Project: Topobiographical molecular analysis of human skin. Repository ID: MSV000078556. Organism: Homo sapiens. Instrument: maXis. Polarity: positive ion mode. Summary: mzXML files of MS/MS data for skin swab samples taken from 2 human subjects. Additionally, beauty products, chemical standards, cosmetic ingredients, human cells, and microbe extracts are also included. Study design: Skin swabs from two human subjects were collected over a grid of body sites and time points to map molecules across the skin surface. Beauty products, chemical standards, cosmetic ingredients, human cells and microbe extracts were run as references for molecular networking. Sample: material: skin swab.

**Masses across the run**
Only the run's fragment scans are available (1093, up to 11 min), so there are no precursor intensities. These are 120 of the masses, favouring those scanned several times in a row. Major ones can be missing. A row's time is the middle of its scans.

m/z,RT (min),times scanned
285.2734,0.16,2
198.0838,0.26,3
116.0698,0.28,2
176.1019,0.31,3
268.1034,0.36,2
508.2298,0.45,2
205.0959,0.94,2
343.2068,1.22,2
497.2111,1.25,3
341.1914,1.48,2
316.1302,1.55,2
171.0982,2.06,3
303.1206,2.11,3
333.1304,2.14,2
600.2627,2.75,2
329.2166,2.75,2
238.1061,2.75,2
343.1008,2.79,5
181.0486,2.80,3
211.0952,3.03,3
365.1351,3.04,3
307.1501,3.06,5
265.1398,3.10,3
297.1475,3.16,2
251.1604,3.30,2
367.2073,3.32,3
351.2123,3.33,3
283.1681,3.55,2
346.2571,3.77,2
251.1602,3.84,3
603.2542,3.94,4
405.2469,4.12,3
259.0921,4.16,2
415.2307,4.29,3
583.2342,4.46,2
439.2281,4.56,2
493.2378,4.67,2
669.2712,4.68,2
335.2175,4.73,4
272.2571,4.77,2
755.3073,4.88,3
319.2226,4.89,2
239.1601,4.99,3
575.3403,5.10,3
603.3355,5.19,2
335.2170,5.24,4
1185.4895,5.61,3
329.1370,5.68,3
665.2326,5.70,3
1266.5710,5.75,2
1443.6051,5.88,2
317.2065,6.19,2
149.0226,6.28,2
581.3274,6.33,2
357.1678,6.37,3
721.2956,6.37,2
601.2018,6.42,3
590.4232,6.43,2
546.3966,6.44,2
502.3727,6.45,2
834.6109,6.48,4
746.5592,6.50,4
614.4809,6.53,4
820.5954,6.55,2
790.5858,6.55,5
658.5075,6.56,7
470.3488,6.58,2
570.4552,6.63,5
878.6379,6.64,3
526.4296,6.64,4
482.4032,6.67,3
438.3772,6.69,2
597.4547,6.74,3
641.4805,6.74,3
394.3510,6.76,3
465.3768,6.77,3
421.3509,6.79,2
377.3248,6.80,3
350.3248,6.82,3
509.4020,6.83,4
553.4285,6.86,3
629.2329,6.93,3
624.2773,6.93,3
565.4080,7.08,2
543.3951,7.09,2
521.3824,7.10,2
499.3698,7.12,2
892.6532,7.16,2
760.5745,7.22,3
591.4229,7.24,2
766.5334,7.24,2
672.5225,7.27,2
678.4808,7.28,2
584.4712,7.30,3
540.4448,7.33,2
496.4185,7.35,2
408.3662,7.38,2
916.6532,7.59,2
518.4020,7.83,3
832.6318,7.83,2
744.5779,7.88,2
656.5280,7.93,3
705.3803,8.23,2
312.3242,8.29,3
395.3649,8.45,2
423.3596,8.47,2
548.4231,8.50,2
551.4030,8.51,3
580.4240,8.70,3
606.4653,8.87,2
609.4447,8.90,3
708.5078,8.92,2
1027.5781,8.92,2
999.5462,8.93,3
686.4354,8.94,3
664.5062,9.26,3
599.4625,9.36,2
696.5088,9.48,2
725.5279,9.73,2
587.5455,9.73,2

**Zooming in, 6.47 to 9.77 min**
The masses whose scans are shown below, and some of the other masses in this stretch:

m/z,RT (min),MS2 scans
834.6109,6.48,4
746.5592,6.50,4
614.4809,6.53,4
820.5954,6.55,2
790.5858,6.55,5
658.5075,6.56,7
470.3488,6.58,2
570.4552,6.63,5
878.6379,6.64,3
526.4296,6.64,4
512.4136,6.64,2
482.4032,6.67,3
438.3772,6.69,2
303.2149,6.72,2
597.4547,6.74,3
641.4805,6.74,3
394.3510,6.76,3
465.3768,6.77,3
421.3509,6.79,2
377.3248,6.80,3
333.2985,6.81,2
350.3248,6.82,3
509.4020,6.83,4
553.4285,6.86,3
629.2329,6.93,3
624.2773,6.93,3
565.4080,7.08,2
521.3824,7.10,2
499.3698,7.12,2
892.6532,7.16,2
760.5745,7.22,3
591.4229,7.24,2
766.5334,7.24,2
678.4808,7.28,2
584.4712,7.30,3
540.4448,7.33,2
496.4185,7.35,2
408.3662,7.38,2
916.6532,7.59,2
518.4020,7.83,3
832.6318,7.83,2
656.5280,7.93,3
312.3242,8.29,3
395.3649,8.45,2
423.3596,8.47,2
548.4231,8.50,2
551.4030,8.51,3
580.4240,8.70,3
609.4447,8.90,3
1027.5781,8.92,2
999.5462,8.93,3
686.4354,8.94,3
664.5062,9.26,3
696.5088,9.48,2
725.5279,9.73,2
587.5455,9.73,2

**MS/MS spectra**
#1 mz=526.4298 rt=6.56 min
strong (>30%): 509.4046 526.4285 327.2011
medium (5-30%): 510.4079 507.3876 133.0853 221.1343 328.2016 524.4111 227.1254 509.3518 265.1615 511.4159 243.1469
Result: Likely formula C27H56O8 ([M+NH4]+, ion C27H60NO8+). This scan alone may not settle the call. Confidence 0.80.
Peaks: 526.4285 precursor; 509.4046 C27H57O8+; 327.2011 C14H31O8+; 265.1615 C12H25O6+; 227.1254 C12H19O4+
Possible structures for C27H56O8 [M+NH4]+ (probability): 0.16 CCCCCCCCCCCCCOCCOCCOCCOCCOCCOCCOCCO; 0.12 CC(C)CCCCCCCCCCOCCOCCOCCOCCOCCOCCOCCO; 0.72 not listed

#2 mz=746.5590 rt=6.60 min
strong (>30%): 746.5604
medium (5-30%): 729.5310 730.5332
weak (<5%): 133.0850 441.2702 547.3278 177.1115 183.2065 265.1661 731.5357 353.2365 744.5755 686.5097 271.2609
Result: Best ion formula, uncertain: C37H80NO13+. Confidence 0.86. Class: Organooxygen compounds. This scan alone may not settle the call.
Peaks: 746.5604 precursor; 730.5332 C36H76NO13+; 729.5310 C37H77O13+; 547.3278 C24H51O13+; 271.2609 C17H35O2+; 177.1115 C8H17O4+; 133.0850 C6H13O3+

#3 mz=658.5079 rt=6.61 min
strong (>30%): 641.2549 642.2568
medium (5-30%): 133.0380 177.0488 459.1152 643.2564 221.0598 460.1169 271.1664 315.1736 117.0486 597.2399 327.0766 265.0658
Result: The ion is C33H72NO11+. This scan alone may not settle the call.

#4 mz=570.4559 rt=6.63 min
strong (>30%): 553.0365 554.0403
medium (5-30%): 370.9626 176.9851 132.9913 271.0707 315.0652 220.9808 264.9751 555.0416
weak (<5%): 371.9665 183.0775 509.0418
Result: Best ion formula, uncertain: C29H64NO9+. This scan alone may not settle the call.

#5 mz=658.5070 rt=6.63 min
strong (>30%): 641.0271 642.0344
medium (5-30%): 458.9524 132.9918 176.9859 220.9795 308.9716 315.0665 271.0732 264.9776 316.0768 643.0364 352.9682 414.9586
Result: The ion is C33H72NO11+. This scan alone may not settle the call.

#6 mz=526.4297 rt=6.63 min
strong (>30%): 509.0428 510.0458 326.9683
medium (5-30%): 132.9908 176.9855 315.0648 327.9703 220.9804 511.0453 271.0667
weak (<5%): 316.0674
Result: The ion is C27H60NO8+. This scan alone may not settle the call. Some main peaks are unassigned, so the spectrum may be mixed.

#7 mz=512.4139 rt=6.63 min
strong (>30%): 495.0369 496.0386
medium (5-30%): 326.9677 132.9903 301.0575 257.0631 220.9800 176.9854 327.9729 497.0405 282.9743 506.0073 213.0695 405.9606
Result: Best ion formula, uncertain: C26H58NO8+. This scan alone may not settle the call. Some main peaks are unassigned, so the spectrum may be mixed.

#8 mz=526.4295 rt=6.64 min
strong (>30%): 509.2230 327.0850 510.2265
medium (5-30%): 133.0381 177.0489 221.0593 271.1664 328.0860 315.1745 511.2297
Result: The ion is C27H60NO8+. This scan alone may not settle the call. Some main peaks are unassigned, so the spectrum may be mixed.

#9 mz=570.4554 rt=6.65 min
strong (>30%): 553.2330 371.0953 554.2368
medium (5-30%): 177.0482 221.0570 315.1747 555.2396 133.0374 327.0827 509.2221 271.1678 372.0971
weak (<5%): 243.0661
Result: Best ion formula, uncertain: C29H64NO9+. This scan alone may not settle the call.

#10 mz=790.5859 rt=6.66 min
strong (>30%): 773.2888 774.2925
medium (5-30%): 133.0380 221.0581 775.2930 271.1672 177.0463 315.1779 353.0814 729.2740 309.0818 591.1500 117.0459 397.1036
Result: Best ion formula, uncertain: C39H84NO14+. This scan alone may not settle the call.

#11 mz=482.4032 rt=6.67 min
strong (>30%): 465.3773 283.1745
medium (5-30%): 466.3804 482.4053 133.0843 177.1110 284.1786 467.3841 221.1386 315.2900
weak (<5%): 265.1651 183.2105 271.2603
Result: Likely formula C25H52O7 ([M+NH4]+, ion C25H56NO7+). Confidence 0.87. Class: Organooxygen compounds.
Peaks: 482.4053 precursor; 465.3773 C25H53O7+; 283.1745 C12H27O7+; 265.1651 C12H25O6+; 183.2105 C13H27+
Possible structures for C25H52O7 [M+NH4]+ (probability): 0.33 CCCCCCCCCCCCCOCCOCCOCCOCCOCCOCCO; 0.15 CC(C)CCCCCCCCCCOCCOCCOCCOCCOCCOCCO; 0.52 not listed

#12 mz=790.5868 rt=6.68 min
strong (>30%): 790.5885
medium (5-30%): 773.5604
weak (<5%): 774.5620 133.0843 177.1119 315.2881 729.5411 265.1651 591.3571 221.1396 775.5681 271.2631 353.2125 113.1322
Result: Likely formula C39H80O14 ([M+NH4]+, ion C39H84NO14+). This scan alone may not settle the call. Confidence 0.73.
Peaks: 790.5885 precursor; 773.5604 C39H81O14+; 591.3571 C26H55O14+; 315.2881 C19H39O3+; 271.2631 C17H35O2+; 265.1651 C12H25O6+; 177.1119 C8H17O4+; 133.0843 C6H13O3+; 113.1322 C8H17+
Possible structures for C39H80O14 [M+NH4]+ (probability): 0.31 CCCCCCCCCCCCCOCCOCCOCCOCCOCCOCCOCCOCCOCCOCCOCCOCCOCCO; 0.06 CC(C)CCCCCCCCCCOCCOCCOCCOCCOCCOCCOCCOCCOCCOCCOCCOCCOCCO; 0.03 CCCCCCCCCCCCCCCOC(O)COCCOCCOCCOCCOCCOCCOCCOCCOCCOCCOCCO; 0.60 not listed

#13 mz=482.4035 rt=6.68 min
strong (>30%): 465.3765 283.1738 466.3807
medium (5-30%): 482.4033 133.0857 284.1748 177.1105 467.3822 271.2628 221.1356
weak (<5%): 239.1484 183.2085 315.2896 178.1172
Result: Likely formula C25H52O7 ([M+NH4]+, ion C25H56NO7+). Confidence 0.87. Class: Organooxygen compounds.
Peaks: 482.4033 precursor; 465.3765 C25H53O7+; 283.1738 C12H27O7+; 239.1484 C10H23O6+; 183.2085 C13H27+
Possible structures for C25H52O7 [M+NH4]+ (probability): 0.33 CCCCCCCCCCCCCOCCOCCOCCOCCOCCOCCO; 0.15 CC(C)CCCCCCCCCCOCCOCCOCCOCCOCCOCCO; 0.52 not listed

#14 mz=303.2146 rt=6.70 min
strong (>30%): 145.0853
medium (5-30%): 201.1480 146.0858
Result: Likely formula C16H30O5 ([M+H]+, ion C16H31O5+). This scan alone may not settle the call. Confidence 0.89.
Peaks: 201.1480 C11H21O3+; 145.0853 C7H13O3+
Possible structures for C16H30O5 [M+H]+ (probability): 0.25 dibutyl 2-butoxybutanedioate, CCCCOC(=O)CC(OCCCC)C(=O)OCCCC; 0.06 bis(2-methylpropyl) 2-(2-methylpropoxy)butanedioate, CC(C)COC(=O)CC(OCC(C)C)C(=O)OCC(C)C; 0.69 not listed

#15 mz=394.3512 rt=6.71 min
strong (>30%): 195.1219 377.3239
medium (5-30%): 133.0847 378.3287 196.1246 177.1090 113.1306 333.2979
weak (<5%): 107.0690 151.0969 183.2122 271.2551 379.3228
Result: Likely formula C21H44O5 ([M+NH4]+, ion C21H48NO5+). Confidence 0.90. Class: Organooxygen compounds.
Peaks: 377.3239 C21H45O5+; 333.2979 C19H41O4+; 195.1219 C8H19O5+; 177.1090 C8H17O4+; 151.0969 C6H15O4+; 113.1306 C8H17+; 107.0690 C4H11O3+
Possible structures for C21H44O5 [M+NH4]+ (probability): 0.25 2-[2-[2-(2-tridecoxyethoxy)ethoxy]ethoxy]ethanol, CCCCCCCCCCCCCOCCOCCOCCOCCO; 0.03 2-[2-[2-[2-(11-methyldodecoxy)ethoxy]ethoxy]ethoxy]ethanol, CC(C)CCCCCCCCCCOCCOCCOCCOCCO; 0.72 not listed

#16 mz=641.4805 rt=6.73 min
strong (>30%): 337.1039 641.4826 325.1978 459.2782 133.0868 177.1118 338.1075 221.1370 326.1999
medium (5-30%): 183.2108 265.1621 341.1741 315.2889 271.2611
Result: Likely formula C33H68O11 ([M+H]+, ion C33H69O11+). Confidence 0.92. Class: Organooxygen compounds.
Peaks: 641.4826 precursor; 459.2782 C20H43O11+; 325.1978 C18H29O5+; 315.2889 C19H39O3+; 271.2611 C17H35O2+; 265.1621 C12H25O6+; 221.1370 C10H21O5+; 183.2108 C13H27+; 177.1118 C8H17O4+; 133.0868 C6H13O3+
Possible structures for C33H68O11 [M+H]+ (probability): 0.23 C13-Alcohol-10-ethoxylate, CCCCCCCCCCCCCOCCOCCOCCOCCOCCOCCOCCOCCOCCOCCO; 0.07 CC(C)CCCCCCCCCCOCCOCCOCCOCCOCCOCCOCCOCCOCCOCCO; 0.70 not listed

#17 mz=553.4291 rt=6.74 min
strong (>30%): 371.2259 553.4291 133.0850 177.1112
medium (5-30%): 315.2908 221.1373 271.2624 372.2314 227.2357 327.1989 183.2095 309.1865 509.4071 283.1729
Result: Best ion formula, uncertain: C29H61O9+. Confidence 0.69.
Peaks: 553.4291 precursor; 509.4071 C27H57O8+; 371.2259 C16H35O9+; 327.1989 C14H31O8+; 315.2908 C19H39O3+; 309.1865 C14H29O7+; 283.1729 C12H27O7+; 271.2624 C17H35O2+; 227.2357 C15H31O+; 221.1373 C10H21O5+; 183.2095 C13H27+; 177.1112 C8H17O4+; 133.0850 C6H13O3+
Possible structures for C29H60O9 [M+H]+ (probability): 0.21 CCCCCCCCCCCC(C)OCCOCCOCCOCCOCCOCCOCCOCCO; 0.79 not listed

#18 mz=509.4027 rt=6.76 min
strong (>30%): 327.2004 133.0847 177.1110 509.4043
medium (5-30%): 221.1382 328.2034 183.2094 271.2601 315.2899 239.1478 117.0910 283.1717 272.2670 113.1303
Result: Best ion formula, uncertain: C27H57O8+. This scan alone may not settle the call. Confidence 0.73.
Peaks: 509.4043 precursor; 327.2004 C14H31O8+; 315.2899 C19H39O3+; 283.1717 C12H27O7+; 271.2601 C17H35O2+; 239.1478 C10H23O6+; 183.2094 C13H27+; 117.0910 C6H13O2+; 113.1303 C8H17+
Possible structures for C27H56O8 [M+H]+ (probability): 0.17 CCCCCCCCCCCCCOCCOCCOCCOCCOCCOCCOCCO; 0.07 CC(C)CCCCCCCCCCOCCOCCOCCOCCOCCOCCOCCO; 0.76 not listed

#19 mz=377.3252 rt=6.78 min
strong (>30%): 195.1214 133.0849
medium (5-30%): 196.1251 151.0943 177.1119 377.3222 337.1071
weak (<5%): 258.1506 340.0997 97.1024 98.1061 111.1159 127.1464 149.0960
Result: Appears at about the same time as scan 15, and the two masses fit one molecule, C21H44O5, as [M+NH4]+ there and [M+H]+ here. Tentatively 2-[2-[2-(2-tridecoxyethoxy)ethoxy]ethoxy]ethanol, CCCCCCCCCCCCCOCCOCCOCCOCCO or a related isomer (C21H44O5, [M+H]+). Confidence 0.53.
Peaks: 377.3222 precursor; 195.1214 C8H19O5+; 151.0943 C6H15O4+; 149.0960 C10H13O+; 127.1464 C9H19+; 111.1159 C8H15+; 97.1024 C7H13+

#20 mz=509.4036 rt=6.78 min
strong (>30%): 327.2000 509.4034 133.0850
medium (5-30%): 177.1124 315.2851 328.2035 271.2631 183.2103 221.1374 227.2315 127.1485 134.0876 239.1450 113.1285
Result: Likely formula C27H56O8 ([M+H]+, ion C27H57O8+). This scan alone may not settle the call. Confidence 0.79.
Peaks: 509.4034 precursor; 327.2000 C14H31O8+; 315.2851 C19H39O3+; 271.2631 C17H35O2+; 239.1450 C10H23O6+; 183.2103 C13H27+; 127.1485 C9H19+
Possible structures for C27H56O8 [M+H]+ (probability): 0.20 CCCCCCCCCCCCCOCCOCCOCCOCCOCCOCCOCCO; 0.08 CC(C)CCCCCCCCCCOCCOCCOCCOCCOCCOCCOCCO; 0.72 not listed

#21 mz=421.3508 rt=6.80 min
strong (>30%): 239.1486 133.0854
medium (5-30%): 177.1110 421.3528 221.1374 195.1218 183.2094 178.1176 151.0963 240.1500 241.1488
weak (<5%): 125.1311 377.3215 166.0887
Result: Likely formula C23H48O6 ([M+H]+, ion C23H49O6+). Confidence 0.74.
Peaks: 421.3528 precursor; 377.3215 C21H45O5+; 239.1486 C10H23O6+; 195.1218 C8H19O5+; 183.2094 C13H27+; 151.0963 C6H15O4+; 125.1311 C9H17+
Possible structures for C23H48O6 [M+H]+ (probability): 0.21 2-[2-[2-[2-(2-tridecoxyethoxy)ethoxy]ethoxy]ethoxy]ethanol, CCCCCCCCCCCCCOCCOCCOCCOCCOCCO; 0.06 CC(C)CCCCCCCCCCOCCOCCOCCOCCOCCO; 0.73 not listed

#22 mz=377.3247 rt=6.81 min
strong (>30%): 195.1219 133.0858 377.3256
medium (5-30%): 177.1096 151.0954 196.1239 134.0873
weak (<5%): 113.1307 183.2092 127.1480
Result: Comes out with scan 15, and together they fit one molecule, C21H44O5, as [M+NH4]+ there and [M+H]+ here. Tentatively 2-[2-[2-(2-tridecoxyethoxy)ethoxy]ethoxy]ethanol, CCCCCCCCCCCCCOCCOCCOCCOCCO or a related isomer (C21H44O5, [M+H]+). Confidence 0.53. Class: Organooxygen compounds.
Peaks: 377.3256 precursor; 195.1219 C8H19O5+; 183.2092 C13H27+; 151.0954 C6H15O4+; 127.1480 C9H19+; 113.1307 C8H17+

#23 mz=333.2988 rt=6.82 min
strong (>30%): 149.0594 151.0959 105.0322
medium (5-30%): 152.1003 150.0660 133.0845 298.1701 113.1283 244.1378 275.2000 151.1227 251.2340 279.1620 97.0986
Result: Likely formula C19H40O4 ([M+H]+, ion C19H41O4+).

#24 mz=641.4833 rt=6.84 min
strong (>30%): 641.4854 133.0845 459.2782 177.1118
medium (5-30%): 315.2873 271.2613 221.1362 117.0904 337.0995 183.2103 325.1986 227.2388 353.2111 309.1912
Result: Likely formula C33H68O11 ([M+H]+, ion C33H69O11+). Confidence 0.79.
Peaks: 641.4854 precursor; 459.2782 C20H43O11+; 353.2111 C16H33O8+; 325.1986 C18H29O5+; 315.2873 C19H39O3+; 309.1912 C14H29O7+; 271.2613 C17H35O2+; 221.1362 C10H21O5+; 183.2103 C13H27+; 177.1118 C8H17O4+; 133.0845 C6H13O3+; 117.0904 C6H13O2+
Possible structures for C33H68O11 [M+H]+ (probability): 0.16 C13-Alcohol-10-ethoxylate, CCCCCCCCCCCCCOCCOCCOCCOCCOCCOCCOCCOCCOCCOCCO; 0.05 CC(C)CCCCCCCCCCOCCOCCOCCOCCOCCOCCOCCOCCOCCOCCO; 0.79 not listed

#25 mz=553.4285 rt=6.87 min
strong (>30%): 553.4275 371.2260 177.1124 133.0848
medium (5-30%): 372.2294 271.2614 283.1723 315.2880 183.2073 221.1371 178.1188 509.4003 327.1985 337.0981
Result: Best ion formula, uncertain: C29H61O9+. This scan alone may not settle the call. Confidence 0.77.
Peaks: 553.4275 precursor; 509.4003 C27H57O8+; 371.2260 C16H35O9+; 327.1985 C14H31O8+; 315.2880 C19H39O3+; 283.1723 C12H27O7+; 271.2614 C17H35O2+; 221.1371 C10H21O5+; 177.1124 C8H17O4+; 133.0848 C6H13O3+

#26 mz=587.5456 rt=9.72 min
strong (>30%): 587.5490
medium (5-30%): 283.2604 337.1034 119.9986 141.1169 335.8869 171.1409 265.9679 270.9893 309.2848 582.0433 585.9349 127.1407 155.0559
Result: The ion is C36H72N2NaO2+. Another ion of the same compound would help confirm this.

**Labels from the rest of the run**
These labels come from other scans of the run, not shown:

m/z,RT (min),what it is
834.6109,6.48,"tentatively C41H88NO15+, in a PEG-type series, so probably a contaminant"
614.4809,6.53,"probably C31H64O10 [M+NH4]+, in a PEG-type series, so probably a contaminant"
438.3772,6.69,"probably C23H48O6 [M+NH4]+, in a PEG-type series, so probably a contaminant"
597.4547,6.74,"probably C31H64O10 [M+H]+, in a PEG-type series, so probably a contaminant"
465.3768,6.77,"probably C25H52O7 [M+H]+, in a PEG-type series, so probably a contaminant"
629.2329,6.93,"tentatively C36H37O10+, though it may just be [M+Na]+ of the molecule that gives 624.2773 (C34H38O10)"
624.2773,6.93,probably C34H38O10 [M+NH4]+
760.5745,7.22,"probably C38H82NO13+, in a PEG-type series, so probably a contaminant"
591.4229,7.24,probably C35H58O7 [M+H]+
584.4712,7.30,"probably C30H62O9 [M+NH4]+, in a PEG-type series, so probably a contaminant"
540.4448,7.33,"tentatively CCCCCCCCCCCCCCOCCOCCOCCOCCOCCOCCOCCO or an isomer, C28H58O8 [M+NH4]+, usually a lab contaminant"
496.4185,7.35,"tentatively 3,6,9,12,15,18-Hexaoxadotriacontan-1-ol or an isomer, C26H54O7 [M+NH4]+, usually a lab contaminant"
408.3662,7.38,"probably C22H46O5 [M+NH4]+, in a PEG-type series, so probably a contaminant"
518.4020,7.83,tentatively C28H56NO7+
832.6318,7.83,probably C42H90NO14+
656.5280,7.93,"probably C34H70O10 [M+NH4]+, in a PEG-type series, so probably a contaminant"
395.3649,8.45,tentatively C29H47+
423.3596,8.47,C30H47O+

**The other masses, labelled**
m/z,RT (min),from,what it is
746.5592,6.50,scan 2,"tentatively C37H80NO13+, in a PEG-type series, so probably a contaminant"
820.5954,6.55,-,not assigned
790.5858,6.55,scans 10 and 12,"probably C39H80O14 [M+NH4]+, in a PEG-type series, so probably a contaminant"
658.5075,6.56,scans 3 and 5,"probably C33H72NO11+, in a PEG-type series, so probably a contaminant"
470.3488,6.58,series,"probably a PEG-type polymer or detergent, in a series 44.026 Da apart in neutral mass"
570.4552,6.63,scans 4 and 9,"tentatively C29H64NO9+, in a PEG-type series, so probably a contaminant"
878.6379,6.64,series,"probably a PEG-type polymer or detergent, in a series 44.026 Da apart in neutral mass"
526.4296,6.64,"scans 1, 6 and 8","probably C27H56O8 [M+NH4]+, in a PEG-type series, so probably a contaminant"
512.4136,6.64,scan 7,"tentatively C26H58NO8+ (the spectrum may be mixed), in a PEG-type series, so probably a contaminant"
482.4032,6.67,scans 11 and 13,"probably C25H52O7 [M+NH4]+, in a PEG-type series, so probably a contaminant"
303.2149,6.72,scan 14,probably C16H30O5 [M+H]+
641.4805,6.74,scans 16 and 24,"probably C33H68O11 [M+H]+, in a PEG-type series, so probably a contaminant"
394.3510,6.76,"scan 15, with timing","probably [M+NH4]+ of the molecule that gives 377.3248 (C21H44O5), usually a lab contaminant"
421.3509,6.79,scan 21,"probably C23H48O6 [M+H]+, in a PEG-type series, so probably a contaminant"
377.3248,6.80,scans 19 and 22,"tentatively 2-[2-[2-(2-tridecoxyethoxy)ethoxy]ethoxy]ethanol or an isomer, C21H44O5 [M+H]+, usually a lab contaminant"
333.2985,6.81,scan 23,"probably C19H40O4 [M+H]+, in a PEG-type series, so probably a contaminant"
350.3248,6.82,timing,"probably [M+NH4]+ of the molecule that gives 333.2985 (C19H40O4), in a PEG-type series, so probably a contaminant"
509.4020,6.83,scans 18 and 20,"probably C27H56O8 [M+H]+, in a PEG-type series, so probably a contaminant"
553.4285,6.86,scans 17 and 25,"tentatively C29H61O9+, in a PEG-type series, so probably a contaminant"
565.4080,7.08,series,"probably a PEG-type polymer or detergent, in a series 44.026 Da apart in neutral mass"
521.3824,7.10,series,"probably a PEG-type polymer or detergent, in a series 44.026 Da apart in neutral mass"
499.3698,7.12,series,"probably a PEG-type polymer or detergent, in a series 44.026 Da apart in neutral mass"
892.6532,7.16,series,"probably a PEG-type polymer or detergent, in a series 44.026 Da apart in neutral mass"
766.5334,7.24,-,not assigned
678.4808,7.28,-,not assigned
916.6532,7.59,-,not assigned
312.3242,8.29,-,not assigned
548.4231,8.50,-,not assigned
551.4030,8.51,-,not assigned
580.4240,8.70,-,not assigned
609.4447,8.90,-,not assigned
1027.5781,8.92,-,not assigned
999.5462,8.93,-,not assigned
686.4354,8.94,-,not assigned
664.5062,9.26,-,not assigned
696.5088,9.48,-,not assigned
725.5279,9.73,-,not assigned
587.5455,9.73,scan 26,probably C36H72N2NaO2+

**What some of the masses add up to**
- At 6.80 min, 2 masses probably come from one molecule, tentatively 2-[2-[2-(2-tridecoxyethoxy)ethoxy]ethoxy]ethanol or an isomer (C21H44O5), usually a lab contaminant: 377.3248 [M+H]+ and 394.3510 [M+NH4]+.
- At 6.81 min, 2 masses probably come from one molecule, C19H40O4, in a PEG-type series, so probably a contaminant: 333.2985 [M+H]+ and 350.3248 [M+NH4]+.